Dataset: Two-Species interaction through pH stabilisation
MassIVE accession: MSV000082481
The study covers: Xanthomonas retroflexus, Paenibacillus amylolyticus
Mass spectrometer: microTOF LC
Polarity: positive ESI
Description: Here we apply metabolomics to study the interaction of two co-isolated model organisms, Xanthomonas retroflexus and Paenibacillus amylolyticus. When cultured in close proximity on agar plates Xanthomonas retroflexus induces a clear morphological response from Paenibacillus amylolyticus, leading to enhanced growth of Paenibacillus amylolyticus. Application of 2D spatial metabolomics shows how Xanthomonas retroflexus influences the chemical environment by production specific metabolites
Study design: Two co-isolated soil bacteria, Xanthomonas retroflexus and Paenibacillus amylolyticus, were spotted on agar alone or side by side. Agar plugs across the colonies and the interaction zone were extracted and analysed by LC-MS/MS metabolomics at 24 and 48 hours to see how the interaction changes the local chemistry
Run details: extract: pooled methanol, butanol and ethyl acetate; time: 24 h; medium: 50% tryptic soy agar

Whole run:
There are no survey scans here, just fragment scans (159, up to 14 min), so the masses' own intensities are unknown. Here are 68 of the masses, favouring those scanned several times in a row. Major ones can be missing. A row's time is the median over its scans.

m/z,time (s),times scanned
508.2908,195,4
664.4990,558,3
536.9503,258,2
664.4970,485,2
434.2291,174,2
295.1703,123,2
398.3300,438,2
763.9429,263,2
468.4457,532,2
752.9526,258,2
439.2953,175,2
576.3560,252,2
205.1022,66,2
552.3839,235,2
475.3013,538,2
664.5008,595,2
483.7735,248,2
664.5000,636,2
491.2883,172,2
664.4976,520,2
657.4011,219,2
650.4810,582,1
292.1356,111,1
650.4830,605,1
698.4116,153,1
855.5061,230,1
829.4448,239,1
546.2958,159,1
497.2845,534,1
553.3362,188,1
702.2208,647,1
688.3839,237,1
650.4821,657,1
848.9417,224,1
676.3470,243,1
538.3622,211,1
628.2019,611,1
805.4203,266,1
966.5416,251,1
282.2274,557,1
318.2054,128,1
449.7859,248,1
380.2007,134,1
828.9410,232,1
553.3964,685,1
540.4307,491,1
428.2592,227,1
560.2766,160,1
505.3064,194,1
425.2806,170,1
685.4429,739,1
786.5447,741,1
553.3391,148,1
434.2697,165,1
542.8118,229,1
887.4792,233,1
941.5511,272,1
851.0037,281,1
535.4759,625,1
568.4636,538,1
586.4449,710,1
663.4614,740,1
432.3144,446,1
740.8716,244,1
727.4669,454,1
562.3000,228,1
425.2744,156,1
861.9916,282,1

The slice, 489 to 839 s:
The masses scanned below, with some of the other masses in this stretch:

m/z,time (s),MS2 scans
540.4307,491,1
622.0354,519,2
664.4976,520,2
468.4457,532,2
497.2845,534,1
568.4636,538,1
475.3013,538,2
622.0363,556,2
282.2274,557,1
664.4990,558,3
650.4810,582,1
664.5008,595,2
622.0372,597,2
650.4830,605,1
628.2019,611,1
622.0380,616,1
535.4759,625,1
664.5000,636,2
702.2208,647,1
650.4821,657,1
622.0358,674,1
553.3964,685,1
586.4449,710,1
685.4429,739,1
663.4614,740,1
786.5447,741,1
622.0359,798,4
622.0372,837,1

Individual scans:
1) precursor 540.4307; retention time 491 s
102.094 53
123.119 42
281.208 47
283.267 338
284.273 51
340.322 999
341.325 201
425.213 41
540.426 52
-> C31H58NO6+; most likely C31H57NO6 as [M+H]+. No structure assigned. (p = 0.81). Class: Fatty Acyls.
Structure candidates for C31H57NO6 [M+H]+, most likely first: CCCCCCCCCCCCCCCC(=O)OCCN1C(C)(C)CC(OC(=O)CCC(=O)O)CC1(C)C (in silico): 23% | something else: 77%
Peak formulas, by exact mass: 123.119 C9H15+ | 283.267 C18H35O2+ | 340.322 C21H42NO2+ | 540.426 precursor

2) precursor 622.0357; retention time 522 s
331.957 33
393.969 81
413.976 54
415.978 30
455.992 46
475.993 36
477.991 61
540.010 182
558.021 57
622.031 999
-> Reads as inorganic or metal-containing ion. This scan alone may not settle the call. (p = 0.73)

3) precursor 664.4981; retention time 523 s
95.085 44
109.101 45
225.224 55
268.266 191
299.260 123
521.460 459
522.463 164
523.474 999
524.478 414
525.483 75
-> Tentatively the lipid PE 30:0 (C35H70NO8P, [M+H]+). This scan alone may not settle the call. (p = 0.67).
Peak formulas, by exact mass: 95.085 C7H11+ | 109.101 C8H13+ | 225.224 C15H29O+ | 268.266 C17H34NO+ | 299.260 C18H35O3+ | 521.460 C33H61O4+ | 523.474 C33H63O4+

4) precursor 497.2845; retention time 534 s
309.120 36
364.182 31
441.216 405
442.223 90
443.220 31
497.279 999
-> C28H43NaO4P+; most likely C28H43O4P as [M+Na]+. No structure assigned. (p = 0.84). Class: Organic phosphoric acids and derivatives. This ion alone may not settle the call.
Peak formulas, by exact mass: 441.216 C24H35NaO4P+ | 497.279 precursor

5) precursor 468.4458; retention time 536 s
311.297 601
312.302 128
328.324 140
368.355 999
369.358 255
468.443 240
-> Tentative composition C29H58NO3+. This scan alone may not settle the call. (p = 0.71).
Structure candidates for C29H57NO3 [M+H]+, most likely first: CCCCCCCCCCCCCCCCCC(=O)OCCN1C(C)(C)CC(O)CC1(C)C: 47% | something else: 53%
Peak formulas, by exact mass: 311.297 C20H39O2+ | 328.324 C20H42NO2+ | 368.355 C23H46NO2+ | 468.443 precursor

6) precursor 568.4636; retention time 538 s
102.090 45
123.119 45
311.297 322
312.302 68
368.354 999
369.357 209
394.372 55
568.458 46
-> C33H62NO6+; most likely C33H61NO6 as [M+H]+. No structure assigned. (p = 0.88).
Structure candidates for C33H61NO6 [M+H]+, most likely first: CCCCCCCCCCCCCCCCCC(=O)OCCN1C(C)(C)CC(OC(=O)CCC(=O)O)CC1(C)C (in silico): 22% | something else: 78%
Peak formulas, by exact mass: 102.090 C5H12NO+ | 123.119 C9H15+ | 311.297 C20H39O2+ | 368.354 C23H46NO2+ | 394.372 C25H48NO2+ | 568.458 precursor

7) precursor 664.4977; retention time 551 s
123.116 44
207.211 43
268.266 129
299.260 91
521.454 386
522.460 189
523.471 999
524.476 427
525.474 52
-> Tentative composition C35H71NO8P+. This scan alone may not settle the call. (p = 0.51).
Peak formulas, by exact mass: 123.116 C9H15+ | 207.211 C15H27+ | 268.266 C17H34NO+ | 299.260 C18H35O3+ | 523.471 C33H63O4+

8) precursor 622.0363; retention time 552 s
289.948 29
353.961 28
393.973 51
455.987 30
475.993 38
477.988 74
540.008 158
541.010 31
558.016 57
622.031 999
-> Reads as inorganic or metal-containing ion. This scan alone may not settle the call. (p = 0.77)

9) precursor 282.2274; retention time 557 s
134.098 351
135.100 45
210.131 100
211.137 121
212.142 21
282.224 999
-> Tentative composition C17H32NS+. (p = 0.58).
Peak formulas, by exact mass: 134.098 C9H12N+ | 210.131 C12H20NS+ | 282.224 precursor

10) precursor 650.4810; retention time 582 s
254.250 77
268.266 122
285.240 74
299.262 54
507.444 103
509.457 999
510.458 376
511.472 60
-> Tentative composition C34H69NO8P+. This scan alone may not settle the call. (p = 0.66).
Peak formulas, by exact mass: 254.250 C16H32NO+ | 268.266 C17H34NO+ | 507.444 C32H59O4+ | 509.457 C32H61O4+

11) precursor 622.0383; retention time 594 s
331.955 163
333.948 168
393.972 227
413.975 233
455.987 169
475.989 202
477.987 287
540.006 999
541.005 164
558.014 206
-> Reads as inorganic or metal-containing ion. This scan alone may not settle the call. (p = 0.78)

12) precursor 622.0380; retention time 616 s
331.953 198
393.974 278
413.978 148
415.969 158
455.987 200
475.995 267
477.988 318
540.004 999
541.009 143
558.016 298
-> Reads as inorganic or metal-containing ion. This scan alone may not settle the call. (p = 0.77)

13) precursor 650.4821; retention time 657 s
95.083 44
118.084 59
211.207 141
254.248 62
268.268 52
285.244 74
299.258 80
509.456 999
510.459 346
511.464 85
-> Tentative composition C34H69NO8P+. This scan alone may not settle the call. (p = 0.66).
Peak formulas, by exact mass: 211.207 C14H27O+ | 254.248 C16H32NO+ | 268.268 C17H34NO+ | 285.244 C17H33O3+ | 299.258 C18H35O3+ | 509.456 C32H61O4+

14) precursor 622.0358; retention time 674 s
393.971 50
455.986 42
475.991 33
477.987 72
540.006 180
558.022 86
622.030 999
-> Reads as inorganic or metal-containing ion. This scan alone may not settle the call. (p = 0.75)

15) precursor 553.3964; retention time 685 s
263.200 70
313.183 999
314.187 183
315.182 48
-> Tentative composition C30H58NaO5S+. This scan alone may not settle the call. (p = 0.63).
Structure candidates for C30H58O5S [M+Na]+, most likely first: Didodecyl 3,3'-sulphinylbispropionate, CCCCCCCCCCCCOC(=O)CC[S+]([O-])CCC(=O)OCCCCCCCCCCCC: 20% | something else: 80%

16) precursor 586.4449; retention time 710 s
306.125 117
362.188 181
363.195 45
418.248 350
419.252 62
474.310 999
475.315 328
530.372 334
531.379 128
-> Tentative composition C36H61NO3P+. This scan alone may not settle the call.

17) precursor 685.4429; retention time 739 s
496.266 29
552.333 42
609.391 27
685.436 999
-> Tentative composition C42H63NaO4P+. This ion alone may not settle the call.

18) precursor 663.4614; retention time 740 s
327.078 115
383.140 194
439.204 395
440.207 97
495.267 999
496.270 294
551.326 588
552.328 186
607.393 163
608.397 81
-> Likely Tris(2,4-di-tert-butylphenyl)phosphate, CC(C)(C)c1ccc(OP(=O)(Oc2ccc(C(C)(C)C)cc2C(C)(C)C)Oc2ccc(C(C)(C)C)cc2C(C)(C)C)c(C(C)(C)C)c1 (C42H63O4P, [M+H]+). (p = 0.84). Class: Organic phosphoric acids and derivatives.
Structure candidates for C42H63O4P [M+H]+, most likely first: Tris(2,4-di-tert-butylphenyl)phosphate, CC(C)(C)c1ccc(OP(=O)(Oc2ccc(C(C)(C)C)cc2C(C)(C)C)Oc2ccc(C(C)(C)C)cc2C(C)(C)C)c(C(C)(C)C)c1: 84% | something else: 16%
Peak formulas, by exact mass: 327.078 C18H16O4P+ | 383.140 C22H24O4P+ | 439.204 C26H32O4P+ | 495.267 C30H40O4P+ | 551.326 C34H48O4P+ | 607.393 C38H56O4P+

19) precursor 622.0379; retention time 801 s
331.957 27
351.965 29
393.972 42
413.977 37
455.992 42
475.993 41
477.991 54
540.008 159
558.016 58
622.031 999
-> Reads as inorganic or metal-containing ion. This scan alone may not settle the call. (p = 0.75)

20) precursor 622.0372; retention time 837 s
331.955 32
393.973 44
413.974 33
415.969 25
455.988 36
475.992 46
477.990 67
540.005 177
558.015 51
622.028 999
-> Reads as inorganic or metal-containing ion. This scan alone may not settle the call. (p = 0.76)

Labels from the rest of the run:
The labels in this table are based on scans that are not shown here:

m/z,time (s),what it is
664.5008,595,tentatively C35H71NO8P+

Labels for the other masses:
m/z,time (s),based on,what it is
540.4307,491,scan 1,probably C31H57NO6 [M+H]+
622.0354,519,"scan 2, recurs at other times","probably an inorganic or metal-containing ion (perhaps background, or a peak's tail)"
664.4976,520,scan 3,"tentatively PE 30:0, C35H70NO8P [M+H]+"
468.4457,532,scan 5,tentatively C29H58NO3+
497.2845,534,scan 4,probably C28H43O4P [M+Na]+
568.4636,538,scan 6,probably C33H61NO6 [M+H]+
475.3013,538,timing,probably [M+H]+ of the molecule that gives 497.2845 (C28H43O4P)
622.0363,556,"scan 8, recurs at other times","probably an inorganic or metal-containing ion (perhaps background, or a peak's tail)"
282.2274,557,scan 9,tentatively C17H32NS+
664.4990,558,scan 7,tentatively C35H71NO8P+
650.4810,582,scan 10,tentatively C34H69NO8P+
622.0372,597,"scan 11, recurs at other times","probably an inorganic or metal-containing ion (perhaps background, or a peak's tail)"
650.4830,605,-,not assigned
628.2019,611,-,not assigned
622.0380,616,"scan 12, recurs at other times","probably an inorganic or metal-containing ion (perhaps background, or a peak's tail)"
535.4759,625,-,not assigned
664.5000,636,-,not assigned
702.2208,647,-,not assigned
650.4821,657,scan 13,tentatively C34H69NO8P+
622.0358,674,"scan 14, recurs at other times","probably an inorganic or metal-containing ion (perhaps background, or a peak's tail)"
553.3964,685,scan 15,tentatively C30H58NaO5S+
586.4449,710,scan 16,tentatively C36H61NO3P+
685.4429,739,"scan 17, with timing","probably [M+Na]+ of the molecule that gives 663.4614 (likely Tris(2,4-di-tert-butylphenyl)phosphate), usually a lab contaminant"
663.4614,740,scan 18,"likely Tris(2,4-di-tert-butylphenyl)phosphate, C42H63O4P [M+H]+, usually a lab contaminant"
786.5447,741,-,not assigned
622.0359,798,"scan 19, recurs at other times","probably an inorganic or metal-containing ion (perhaps background, or a peak's tail)"
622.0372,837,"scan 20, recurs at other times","probably an inorganic or metal-containing ion (perhaps background, or a peak's tail)"

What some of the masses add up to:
- At 534 s, 2 masses probably come from one molecule, C28H43O4P: 497.2845 [M+Na]+ and 475.3013 [M+H]+.
- At 740 s, 2 masses probably come from one molecule, likely Tris(2,4-di-tert-butylphenyl)phosphate (C42H63O4P), usually a lab contaminant: 663.4614 [M+H]+ and 685.4429 [M+Na]+.